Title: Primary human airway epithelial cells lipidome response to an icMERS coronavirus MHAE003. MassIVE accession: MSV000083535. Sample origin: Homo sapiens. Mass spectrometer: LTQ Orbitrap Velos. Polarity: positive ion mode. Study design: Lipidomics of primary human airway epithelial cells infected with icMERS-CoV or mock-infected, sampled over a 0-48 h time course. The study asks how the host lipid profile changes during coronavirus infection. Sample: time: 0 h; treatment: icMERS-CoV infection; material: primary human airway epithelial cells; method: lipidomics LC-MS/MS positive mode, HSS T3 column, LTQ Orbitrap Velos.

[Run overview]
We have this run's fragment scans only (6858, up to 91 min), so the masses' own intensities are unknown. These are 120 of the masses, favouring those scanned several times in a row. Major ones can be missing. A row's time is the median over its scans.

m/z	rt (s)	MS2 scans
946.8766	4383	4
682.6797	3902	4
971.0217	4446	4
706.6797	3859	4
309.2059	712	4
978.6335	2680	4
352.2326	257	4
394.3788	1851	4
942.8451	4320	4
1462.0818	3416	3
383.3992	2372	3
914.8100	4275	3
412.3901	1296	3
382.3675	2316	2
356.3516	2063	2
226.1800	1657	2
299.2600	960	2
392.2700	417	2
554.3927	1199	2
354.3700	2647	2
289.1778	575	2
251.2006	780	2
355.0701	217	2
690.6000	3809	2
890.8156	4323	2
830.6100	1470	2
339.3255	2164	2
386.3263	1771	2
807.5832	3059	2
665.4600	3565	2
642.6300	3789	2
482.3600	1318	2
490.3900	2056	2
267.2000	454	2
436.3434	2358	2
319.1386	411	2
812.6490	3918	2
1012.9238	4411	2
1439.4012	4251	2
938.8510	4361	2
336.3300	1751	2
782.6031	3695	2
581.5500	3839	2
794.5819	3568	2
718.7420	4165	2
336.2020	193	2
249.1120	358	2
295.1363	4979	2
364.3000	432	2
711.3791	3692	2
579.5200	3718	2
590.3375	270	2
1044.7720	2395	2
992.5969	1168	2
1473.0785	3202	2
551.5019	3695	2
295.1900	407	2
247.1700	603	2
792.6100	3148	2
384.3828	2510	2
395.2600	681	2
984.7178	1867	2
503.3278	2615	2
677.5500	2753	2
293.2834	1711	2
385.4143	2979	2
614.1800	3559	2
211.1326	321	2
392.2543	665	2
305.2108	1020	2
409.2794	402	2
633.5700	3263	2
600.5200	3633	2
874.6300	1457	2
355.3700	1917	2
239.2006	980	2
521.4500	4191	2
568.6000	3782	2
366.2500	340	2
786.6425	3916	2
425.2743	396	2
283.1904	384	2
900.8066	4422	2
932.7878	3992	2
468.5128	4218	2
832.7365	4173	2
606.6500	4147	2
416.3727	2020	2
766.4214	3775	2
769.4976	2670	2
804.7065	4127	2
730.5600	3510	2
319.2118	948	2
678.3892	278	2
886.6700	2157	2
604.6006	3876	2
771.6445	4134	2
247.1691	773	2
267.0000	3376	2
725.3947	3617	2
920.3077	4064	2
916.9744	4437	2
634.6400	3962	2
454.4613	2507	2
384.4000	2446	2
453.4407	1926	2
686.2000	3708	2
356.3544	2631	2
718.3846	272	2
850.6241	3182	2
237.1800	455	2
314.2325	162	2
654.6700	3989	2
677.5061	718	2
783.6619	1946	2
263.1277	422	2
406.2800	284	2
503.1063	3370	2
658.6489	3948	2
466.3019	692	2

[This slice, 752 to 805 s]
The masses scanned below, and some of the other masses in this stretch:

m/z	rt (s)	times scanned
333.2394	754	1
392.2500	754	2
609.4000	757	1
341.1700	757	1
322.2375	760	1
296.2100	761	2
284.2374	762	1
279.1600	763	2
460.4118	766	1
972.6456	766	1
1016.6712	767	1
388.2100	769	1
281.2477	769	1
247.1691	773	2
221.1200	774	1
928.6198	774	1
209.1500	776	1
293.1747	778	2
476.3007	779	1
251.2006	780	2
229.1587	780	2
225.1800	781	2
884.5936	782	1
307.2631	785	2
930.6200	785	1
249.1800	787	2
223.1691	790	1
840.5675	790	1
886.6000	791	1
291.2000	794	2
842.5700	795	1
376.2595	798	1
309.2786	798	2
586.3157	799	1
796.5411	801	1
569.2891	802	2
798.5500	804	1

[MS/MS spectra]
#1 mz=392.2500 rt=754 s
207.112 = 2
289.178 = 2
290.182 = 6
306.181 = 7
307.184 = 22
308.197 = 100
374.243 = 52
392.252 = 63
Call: Candidate ion formulas, none certain: C19H35N3NaO4+, score 0.10.

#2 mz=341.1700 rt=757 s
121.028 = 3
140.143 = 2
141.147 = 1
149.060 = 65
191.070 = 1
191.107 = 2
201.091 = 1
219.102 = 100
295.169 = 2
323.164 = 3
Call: Tentative composition C16H25N2O6+. Confidence 0.61.
Peak formulas, by exact mass: m/z 149.060 C9H9O2+ loss of C7H16N2O4; m/z 219.102 C13H15O3+ loss of C3H10N2O3

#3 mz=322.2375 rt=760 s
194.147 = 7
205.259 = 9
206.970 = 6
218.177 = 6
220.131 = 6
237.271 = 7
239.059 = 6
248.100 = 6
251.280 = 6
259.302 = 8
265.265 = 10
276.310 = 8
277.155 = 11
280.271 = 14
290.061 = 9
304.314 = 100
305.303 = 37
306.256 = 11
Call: Tentative composition C19H32NO3+. Much of the strong signal is not assigned to this ion.

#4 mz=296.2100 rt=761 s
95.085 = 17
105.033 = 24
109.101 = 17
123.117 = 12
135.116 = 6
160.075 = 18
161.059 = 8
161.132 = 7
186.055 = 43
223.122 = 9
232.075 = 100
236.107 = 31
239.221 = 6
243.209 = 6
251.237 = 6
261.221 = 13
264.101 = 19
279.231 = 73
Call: Small ions: 161.132 C12H17+, 135.116 C10H15+, 123.117 C9H15+, 109.101 C8H13+, 95.085 C7H11+.

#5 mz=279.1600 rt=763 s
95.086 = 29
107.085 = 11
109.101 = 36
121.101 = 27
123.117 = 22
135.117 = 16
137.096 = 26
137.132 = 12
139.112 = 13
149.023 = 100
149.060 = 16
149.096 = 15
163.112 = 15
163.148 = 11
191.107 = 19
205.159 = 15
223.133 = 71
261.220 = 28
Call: Tentative composition C16H23O4+. Confidence 0.86.
Peak formulas, by exact mass: m/z 95.086 C7H11+ loss of C9H12O4; m/z 107.085 C8H11+ loss of C8H12O4; m/z 109.101 C8H13+ loss of C8H10O4; m/z 121.101 C9H13+ loss of C7H10O4; m/z 123.117 C9H15+ loss of C7H8O4; m/z 135.117 C10H15+ loss of C6H8O4; m/z 137.096 C9H13O+ loss of C7H10O3; m/z 137.132 C10H17+ loss of C6H6O4; m/z 139.112 C9H15O+ loss of C7H8O3; m/z 149.023 C8H5O3+ loss of C8H18O; m/z 149.060 C9H9O2+ loss of C7H14O2; m/z 149.096 C10H13O+ loss of C6H10O3; m/z 163.112 C11H15O+ loss of C5H8O3; m/z 163.148 C12H19+ loss of C4H4O4; m/z 191.107 C12H15O2+ loss of C4H8O2; m/z 205.159 C14H21O+ loss of C2H2O3; m/z 223.133 C13H19O3+ loss of C3H4O

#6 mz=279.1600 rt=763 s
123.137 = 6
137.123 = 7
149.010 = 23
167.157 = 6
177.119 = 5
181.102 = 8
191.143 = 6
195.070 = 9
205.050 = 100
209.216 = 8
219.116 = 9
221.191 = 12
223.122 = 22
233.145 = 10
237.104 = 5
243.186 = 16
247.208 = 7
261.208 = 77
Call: Tentative composition C16H23O4+. This scan alone may not settle the call. Much of the strong signal is not assigned to this ion.

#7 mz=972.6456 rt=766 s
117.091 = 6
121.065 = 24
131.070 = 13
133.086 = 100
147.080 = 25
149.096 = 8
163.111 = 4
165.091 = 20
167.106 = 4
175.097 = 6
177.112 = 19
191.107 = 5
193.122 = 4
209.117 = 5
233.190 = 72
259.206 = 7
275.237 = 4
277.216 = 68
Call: C48H94NO18+; most likely C48H90O18 as [M+NH4]+. No structure assigned. Confidence 0.71.
Peak formulas, by exact mass: m/z 117.091 C6H13O2+; m/z 121.065 C8H9O+; m/z 131.070 C6H11O3+; m/z 133.086 C6H13O3+; m/z 147.080 C10H11O+; m/z 149.096 C10H13O+; m/z 165.091 C10H13O2+; m/z 175.097 C8H15O4+; m/z 177.112 C8H17O4+; m/z 191.107 C12H15O2+; m/z 193.122 C12H17O2+; m/z 209.117 C12H17O3+; m/z 233.190 C16H25O+; m/z 259.206 C18H27O+; m/z 275.237 C19H31O+; m/z 277.216 C18H29O2+
Ranked candidates for C48H90O18 [M+NH4]+: CC(C)(C)CC(C)(C)c1ccc(OCCOCCOCCOCCOCCOCCOCCOCCOCCOCCOCCOCCOCCOCCOCCOCCOCCO)cc1, p=0.20; CCCCCCCCc1ccc(OCCOCCOCCOCCOCCOCCOCCOCCOCCOCCOCCOCCOCCOCCOCCOCCOCCO)cc1, p=0.18; none of these, p=0.62

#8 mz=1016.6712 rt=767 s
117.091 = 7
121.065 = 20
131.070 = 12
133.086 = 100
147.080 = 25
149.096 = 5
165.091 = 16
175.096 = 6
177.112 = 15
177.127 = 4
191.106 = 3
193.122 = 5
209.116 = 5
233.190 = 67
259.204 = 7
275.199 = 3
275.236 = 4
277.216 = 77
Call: C50H98NO19+; most likely C50H94O19 as [M+NH4]+. No structure assigned. Confidence 0.73.
Peak formulas, by exact mass: m/z 117.091 C6H13O2+; m/z 121.065 C8H9O+; m/z 131.070 C6H11O3+; m/z 133.086 C6H13O3+; m/z 147.080 C10H11O+; m/z 149.096 C10H13O+; m/z 165.091 C10H13O2+; m/z 175.096 C8H15O4+; m/z 177.112 C8H17O4+; m/z 193.122 C12H17O2+; m/z 209.116 C12H17O3+; m/z 233.190 C16H25O+; m/z 259.204 C18H27O+; m/z 277.216 C18H29O2+
Ranked candidates for C50H94O19 [M+NH4]+: CC(C)(C)CC(C)(C)c1ccc(OCCOCCOCCOCCOCCOCCOCCOCCOCCOCCOCCOCCOCCOCCOCCOCCOCCOCCO)cc1, p=0.30; CCCCCCCCc1ccc(OCCOCCOCCOCCOCCOCCOCCOCCOCCOCCOCCOCCOCCOCCOCCOCCOCCOCCO)cc1, p=0.28; none of these, p=0.42

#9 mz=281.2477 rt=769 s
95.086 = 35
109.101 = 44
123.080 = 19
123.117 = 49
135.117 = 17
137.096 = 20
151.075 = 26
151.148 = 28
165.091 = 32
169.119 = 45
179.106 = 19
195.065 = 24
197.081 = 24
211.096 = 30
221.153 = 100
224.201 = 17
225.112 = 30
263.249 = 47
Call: Tentative composition C18H33O2+.

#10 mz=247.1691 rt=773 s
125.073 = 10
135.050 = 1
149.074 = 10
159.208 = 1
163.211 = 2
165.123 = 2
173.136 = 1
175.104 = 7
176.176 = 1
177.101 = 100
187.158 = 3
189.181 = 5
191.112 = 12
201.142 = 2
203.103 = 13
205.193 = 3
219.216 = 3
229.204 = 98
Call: Composition C16H23O2+; not identified further. This scan alone may not settle the call. Much of the strong signal is not assigned to this ion.

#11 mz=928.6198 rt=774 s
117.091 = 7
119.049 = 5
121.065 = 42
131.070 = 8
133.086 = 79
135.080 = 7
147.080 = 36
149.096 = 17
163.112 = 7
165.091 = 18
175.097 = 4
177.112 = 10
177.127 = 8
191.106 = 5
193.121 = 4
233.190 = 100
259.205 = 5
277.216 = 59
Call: C46H90NO17+; most likely C46H86O17 as [M+NH4]+. No structure assigned. Confidence 0.75.
Peak formulas, by exact mass: m/z 117.091 C6H13O2+; m/z 119.049 C8H7O+; m/z 121.065 C8H9O+; m/z 131.070 C6H11O3+; m/z 133.086 C6H13O3+; m/z 135.080 C9H11O+; m/z 147.080 C10H11O+; m/z 149.096 C10H13O+; m/z 163.112 C11H15O+; m/z 165.091 C10H13O2+; m/z 175.097 C8H15O4+; m/z 177.112 C8H17O4+; m/z 177.127 C12H17O+; m/z 191.106 C12H15O2+; m/z 193.121 C12H17O2+; m/z 233.190 C16H25O+; m/z 259.205 C18H27O+; m/z 277.216 C18H29O2+
Ranked candidates for C46H86O17 [M+NH4]+: CC(C)(C)CC(C)(C)c1ccc(OCCOCCOCCOCCOCCOCCOCCOCCOCCOCCOCCOCCOCCOCCOCCOCCO)cc1, p=0.27; CCCCCCCCc1ccc(OCCOCCOCCOCCOCCOCCOCCOCCOCCOCCOCCOCCOCCOCCOCCOCCO)cc1, p=0.13; none of these, p=0.60

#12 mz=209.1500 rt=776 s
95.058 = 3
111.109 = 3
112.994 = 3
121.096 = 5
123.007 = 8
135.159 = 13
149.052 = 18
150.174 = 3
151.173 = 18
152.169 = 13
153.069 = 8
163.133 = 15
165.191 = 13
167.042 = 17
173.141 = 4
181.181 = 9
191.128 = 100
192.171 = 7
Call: Small ions: 163.133 C8H19O3+, 121.096 C4H13N2O2+.

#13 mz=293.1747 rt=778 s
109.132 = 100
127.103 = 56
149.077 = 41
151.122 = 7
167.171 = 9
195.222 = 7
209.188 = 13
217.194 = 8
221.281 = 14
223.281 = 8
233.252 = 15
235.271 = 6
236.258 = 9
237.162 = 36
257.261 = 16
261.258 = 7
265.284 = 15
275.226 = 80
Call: Composition C17H25O4+; not identified further. This scan alone may not settle the call. Much of the strong signal is not assigned to this ion.

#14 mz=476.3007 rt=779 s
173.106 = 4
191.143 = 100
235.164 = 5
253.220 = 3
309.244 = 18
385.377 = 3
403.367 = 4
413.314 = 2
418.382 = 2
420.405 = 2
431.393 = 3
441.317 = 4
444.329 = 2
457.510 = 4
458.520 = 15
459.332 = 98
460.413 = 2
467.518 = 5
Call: Tentative composition C27H42NO6+. This scan alone may not settle the call. Confidence 0.78.
Peak formulas, by exact mass: m/z 191.143 C13H19O+; m/z 309.244 C22H31N+•

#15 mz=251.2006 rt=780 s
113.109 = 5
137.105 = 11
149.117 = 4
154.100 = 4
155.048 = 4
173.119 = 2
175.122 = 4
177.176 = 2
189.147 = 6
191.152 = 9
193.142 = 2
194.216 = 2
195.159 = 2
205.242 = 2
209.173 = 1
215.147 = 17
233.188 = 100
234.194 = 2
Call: Composition C16H27O2+; not identified further. This scan alone may not settle the call.

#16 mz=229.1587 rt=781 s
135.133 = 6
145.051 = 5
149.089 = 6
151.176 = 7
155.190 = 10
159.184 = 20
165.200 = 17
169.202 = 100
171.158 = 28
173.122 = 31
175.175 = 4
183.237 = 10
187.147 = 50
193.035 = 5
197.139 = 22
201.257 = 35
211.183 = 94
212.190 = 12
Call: Composition C16H21O+; not identified further. This scan alone may not settle the call. Much of the strong signal is not assigned to this ion.

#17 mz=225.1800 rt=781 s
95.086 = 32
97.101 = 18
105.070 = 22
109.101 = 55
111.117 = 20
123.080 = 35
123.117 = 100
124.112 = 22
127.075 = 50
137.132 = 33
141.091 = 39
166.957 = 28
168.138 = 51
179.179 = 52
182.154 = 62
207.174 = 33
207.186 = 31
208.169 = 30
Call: Unknown.

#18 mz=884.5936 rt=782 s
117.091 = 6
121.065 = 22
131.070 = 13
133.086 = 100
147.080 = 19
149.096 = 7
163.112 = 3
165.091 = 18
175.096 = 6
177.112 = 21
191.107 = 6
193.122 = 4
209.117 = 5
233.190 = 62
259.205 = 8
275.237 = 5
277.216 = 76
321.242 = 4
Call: C44H86NO16+; most likely C44H82O16 as [M+NH4]+. No structure assigned. Confidence 0.72.
Peak formulas, by exact mass: m/z 117.091 C6H13O2+; m/z 121.065 C8H9O+; m/z 131.070 C6H11O3+; m/z 133.086 C6H13O3+; m/z 147.080 C10H11O+; m/z 149.096 C10H13O+; m/z 165.091 C10H13O2+; m/z 175.096 C8H15O4+; m/z 177.112 C8H17O4+; m/z 191.107 C12H15O2+; m/z 193.122 C12H17O2+; m/z 209.117 C12H17O3+; m/z 233.190 C16H25O+; m/z 259.205 C18H27O+; m/z 275.237 C19H31O+; m/z 277.216 C18H29O2+; m/z 321.242 C20H33O3+
Ranked candidates for C44H82O16 [M+NH4]+: CC(C)(C)CC(C)(C)c1ccc(OCCOCCOCCOCCOCCOCCOCCOCCOCCOCCOCCOCCOCCOCCOCCO)cc1, p=0.42; CCCCCCCCc1ccc(OCCOCCOCCOCCOCCOCCOCCOCCOCCOCCOCCOCCOCCOCCOCCO)cc1, p=0.12; none of these, p=0.46

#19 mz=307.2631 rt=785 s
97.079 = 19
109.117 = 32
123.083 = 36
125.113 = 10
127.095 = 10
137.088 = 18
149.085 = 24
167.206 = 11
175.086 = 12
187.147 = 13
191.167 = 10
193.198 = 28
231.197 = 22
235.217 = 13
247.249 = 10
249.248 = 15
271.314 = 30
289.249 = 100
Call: Tentative composition C20H35O2+. Much of the strong signal is not assigned to this ion.

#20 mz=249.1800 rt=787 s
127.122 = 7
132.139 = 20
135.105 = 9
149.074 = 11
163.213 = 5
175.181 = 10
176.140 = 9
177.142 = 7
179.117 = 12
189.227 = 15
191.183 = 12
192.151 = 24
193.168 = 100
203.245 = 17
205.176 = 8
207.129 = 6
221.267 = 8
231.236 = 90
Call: Losses from the precursor: C2H2O3 to 175.181. Small ions: 132.139 C7H18NO+, 127.122 C7H15N2+.

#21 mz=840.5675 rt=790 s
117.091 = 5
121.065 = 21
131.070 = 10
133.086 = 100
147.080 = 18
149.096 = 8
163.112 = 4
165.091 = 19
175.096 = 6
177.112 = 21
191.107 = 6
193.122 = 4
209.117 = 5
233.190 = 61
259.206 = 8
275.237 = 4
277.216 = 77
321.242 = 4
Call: C42H82NO15+; most likely C42H78O15 as [M+NH4]+. No structure assigned. Confidence 0.90.
Peak formulas, by exact mass: m/z 117.091 C6H13O2+; m/z 121.065 C8H9O+; m/z 131.070 C6H11O3+; m/z 133.086 C6H13O3+; m/z 147.080 C10H11O+; m/z 149.096 C10H13O+; m/z 163.112 C11H15O+; m/z 165.091 C10H13O2+; m/z 175.096 C8H15O4+; m/z 177.112 C8H17O4+; m/z 191.107 C12H15O2+; m/z 193.122 C12H17O2+; m/z 209.117 C12H17O3+; m/z 233.190 C16H25O+; m/z 259.206 C18H27O+; m/z 277.216 C18H29O2+
Ranked candidates for C42H78O15 [M+NH4]+: Triton X-100.14, CC(C)(C)CC(C)(C)c1ccc(OCCOCCOCCOCCOCCOCCOCCOCCOCCOCCOCCOCCOCCOCCO)cc1, p=0.45; CCCCCCCCc1ccc(OCCOCCOCCOCCOCCOCCOCCOCCOCCOCCOCCOCCOCCOCCO)cc1, p=0.15; none of these, p=0.40

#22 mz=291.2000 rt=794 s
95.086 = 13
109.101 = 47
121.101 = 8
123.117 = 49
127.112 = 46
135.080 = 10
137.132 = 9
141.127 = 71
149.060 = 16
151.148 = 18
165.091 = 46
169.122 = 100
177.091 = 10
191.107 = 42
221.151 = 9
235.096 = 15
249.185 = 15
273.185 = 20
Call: Not annotated.

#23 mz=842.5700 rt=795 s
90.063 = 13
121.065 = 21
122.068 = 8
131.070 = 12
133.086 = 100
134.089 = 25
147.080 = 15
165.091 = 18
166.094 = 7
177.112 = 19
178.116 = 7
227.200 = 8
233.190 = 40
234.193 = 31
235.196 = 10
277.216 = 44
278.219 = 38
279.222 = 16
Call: Tentative composition C42H82NO15+. What was isolated is the M+2 isotope of that ion. Confidence 0.64.

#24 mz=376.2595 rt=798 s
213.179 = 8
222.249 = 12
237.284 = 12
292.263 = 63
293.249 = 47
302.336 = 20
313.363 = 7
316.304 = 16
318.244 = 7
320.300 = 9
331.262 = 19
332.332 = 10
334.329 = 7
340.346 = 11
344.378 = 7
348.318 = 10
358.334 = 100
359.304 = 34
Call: Tentative composition C21H34N3O3+. This scan alone may not settle the call.

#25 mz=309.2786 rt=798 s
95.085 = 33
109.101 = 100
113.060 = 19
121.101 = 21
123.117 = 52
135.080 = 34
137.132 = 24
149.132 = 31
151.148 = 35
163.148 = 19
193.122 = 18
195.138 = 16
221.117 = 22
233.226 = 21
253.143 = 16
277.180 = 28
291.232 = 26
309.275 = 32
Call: C20H37O2+; most likely C20H36O2 as [M+H]+. No structure assigned. Confidence 0.84.
Peak formulas, by exact mass: m/z 95.085 C7H11+; m/z 109.101 C8H13+; m/z 113.060 C6H9O2+ loss of C14H28; m/z 121.101 C9H13+ loss of C11H24O2; m/z 123.117 C9H15+ loss of C11H22O2; m/z 135.080 C9H11O+; m/z 137.132 C10H17+ loss of C10H20O2; m/z 149.132 C11H17+ loss of C9H20O2; m/z 151.148 C11H19+ loss of C9H18O2; m/z 163.148 C12H19+ loss of C8H18O2; m/z 195.138 C12H19O2+ loss of C8H18; m/z 233.226 C17H29+ loss of C3H8O2; m/z 309.275 precursor

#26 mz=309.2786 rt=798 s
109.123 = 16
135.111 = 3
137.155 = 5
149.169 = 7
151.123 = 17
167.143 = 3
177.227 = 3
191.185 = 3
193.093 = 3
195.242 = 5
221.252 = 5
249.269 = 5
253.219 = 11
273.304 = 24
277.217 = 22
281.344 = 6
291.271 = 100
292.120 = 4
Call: C20H37O2+; most likely C20H36O2 as [M+H]+. No structure assigned.

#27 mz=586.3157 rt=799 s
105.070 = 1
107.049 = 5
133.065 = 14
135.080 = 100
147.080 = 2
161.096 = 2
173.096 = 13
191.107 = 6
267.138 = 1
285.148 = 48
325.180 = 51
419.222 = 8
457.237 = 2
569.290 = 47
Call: [M+NH4]+ of C36H40O6; a weak lead is CC(C)(c1ccc(O)cc1)c1ccc(OCC(O)COc2ccc(C(C)(C)c3ccc(OCC4CO4)cc3)cc2)cc1 or something close to it. Confidence 0.50. Class: Benzene and substituted derivatives.
Peak formulas, by exact mass: m/z 107.049 C7H7O+; m/z 133.065 C9H9O+; m/z 135.080 C9H11O+; m/z 173.096 C12H13O+; m/z 191.107 C12H15O2+; m/z 285.148 C18H21O3+; m/z 325.180 C21H25O3+; m/z 419.222 C27H31O4+ loss of C9H13NO2; m/z 569.290 C36H41O6+ loss of NH3
Ranked candidates for C36H40O6 [M+NH4]+: CC(C)(c1ccc(O)cc1)c1ccc(OCC(O)COc2ccc(C(C)(C)c3ccc(OCC4CO4)cc3)cc2)cc1, p=0.39; CC1(C)c2ccc(cc2)OCC(O)COc2ccc(cc2)C(C)(C)c2ccc(cc2)OCC(O)COc2ccc1cc2, p=0.32; none of these, p=0.29

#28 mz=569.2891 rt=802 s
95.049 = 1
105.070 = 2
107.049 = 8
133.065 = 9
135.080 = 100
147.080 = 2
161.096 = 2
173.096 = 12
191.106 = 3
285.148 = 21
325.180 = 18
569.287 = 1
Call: Comes out with scan 27, and the two masses fit one molecule, C36H40O6, as [M+NH4]+ there and [M+H]+ here. [M+H]+ of C36H40O6; a weak lead is CC(C)(c1ccc(O)cc1)c1ccc(OCC(O)COc2ccc(C(C)(C)c3ccc(OCC4CO4)cc3)cc2)cc1 or something close to it. Confidence 0.51. Class: Benzene and substituted derivatives.
Peak formulas, by exact mass: m/z 107.049 C7H7O+; m/z 133.065 C9H9O+; m/z 135.080 C9H11O+; m/z 173.096 C12H13O+; m/z 285.148 C18H21O3+; m/z 325.180 C21H25O3+; m/z 569.287 precursor

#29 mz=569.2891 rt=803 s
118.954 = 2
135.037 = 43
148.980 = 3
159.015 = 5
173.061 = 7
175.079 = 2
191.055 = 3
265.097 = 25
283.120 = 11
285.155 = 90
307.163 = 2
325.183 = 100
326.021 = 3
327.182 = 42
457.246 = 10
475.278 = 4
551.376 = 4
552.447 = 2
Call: Appears at about the same time as scan 27, and the two masses fit one molecule, C36H40O6, as [M+NH4]+ there and [M+H]+ here. That would make the ion C36H41O6+.

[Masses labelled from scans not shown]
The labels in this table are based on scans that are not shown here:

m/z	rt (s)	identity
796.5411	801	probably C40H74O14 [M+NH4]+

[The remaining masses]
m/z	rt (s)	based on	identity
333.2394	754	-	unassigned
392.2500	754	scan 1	unassigned
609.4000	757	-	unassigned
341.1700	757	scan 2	tentatively C16H25N2O6+
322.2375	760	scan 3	tentatively C19H32NO3+ (the spectrum may be mixed)
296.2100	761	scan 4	unassigned
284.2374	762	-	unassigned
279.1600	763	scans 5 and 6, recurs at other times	tentatively C16H23O4+ (perhaps background, or a peak's tail)
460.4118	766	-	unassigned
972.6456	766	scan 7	probably C48H90O18 [M+NH4]+
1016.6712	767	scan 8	probably C50H94O19 [M+NH4]+
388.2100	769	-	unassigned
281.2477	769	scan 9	tentatively C18H33O2+
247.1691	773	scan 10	probably C16H23O2+ (the spectrum may be mixed)
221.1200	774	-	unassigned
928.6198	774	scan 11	probably C46H86O17 [M+NH4]+
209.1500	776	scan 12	unassigned
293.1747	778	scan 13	probably C17H25O4+ (the spectrum may be mixed)
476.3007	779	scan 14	tentatively C27H42NO6+
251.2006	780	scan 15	probably C16H27O2+
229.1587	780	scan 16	probably C16H21O+ (the spectrum may be mixed)
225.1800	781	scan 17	unassigned
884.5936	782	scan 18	probably C44H82O16 [M+NH4]+
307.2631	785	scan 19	tentatively C20H35O2+ (the spectrum may be mixed)
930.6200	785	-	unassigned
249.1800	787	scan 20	unassigned
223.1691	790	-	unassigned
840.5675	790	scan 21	probably C42H78O15 [M+NH4]+
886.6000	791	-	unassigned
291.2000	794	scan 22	unassigned
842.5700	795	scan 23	perhaps an isotope peak of C42H82NO15+
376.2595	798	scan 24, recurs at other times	tentatively C21H34N3O3+ (perhaps background, or a peak's tail)
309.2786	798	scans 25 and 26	probably C20H36O2 [M+H]+
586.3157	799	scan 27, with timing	probably [M+NH4]+ of the molecule that gives 569.2891 (C36H40O6), usually a lab contaminant
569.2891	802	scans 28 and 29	tentatively CC(C)(c1ccc(O)cc1)c1ccc(OCC(O)COc2ccc(C(C)(C)c3ccc(OCC4CO4)cc3)cc2)cc1 or an isomer, C36H40O6 [M+H]+, usually a lab contaminant
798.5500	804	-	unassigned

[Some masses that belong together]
- At 802 s, 2 masses probably come from one molecule, tentatively CC(C)(c1ccc(O)cc1)c1ccc(OCC(O)COc2ccc(C(C)(C)c3ccc(OCC4CO4)cc3)cc2)cc1 or an isomer (C36H40O6), usually a lab contaminant: 569.2891 [M+H]+ and 586.3157 [M+NH4]+.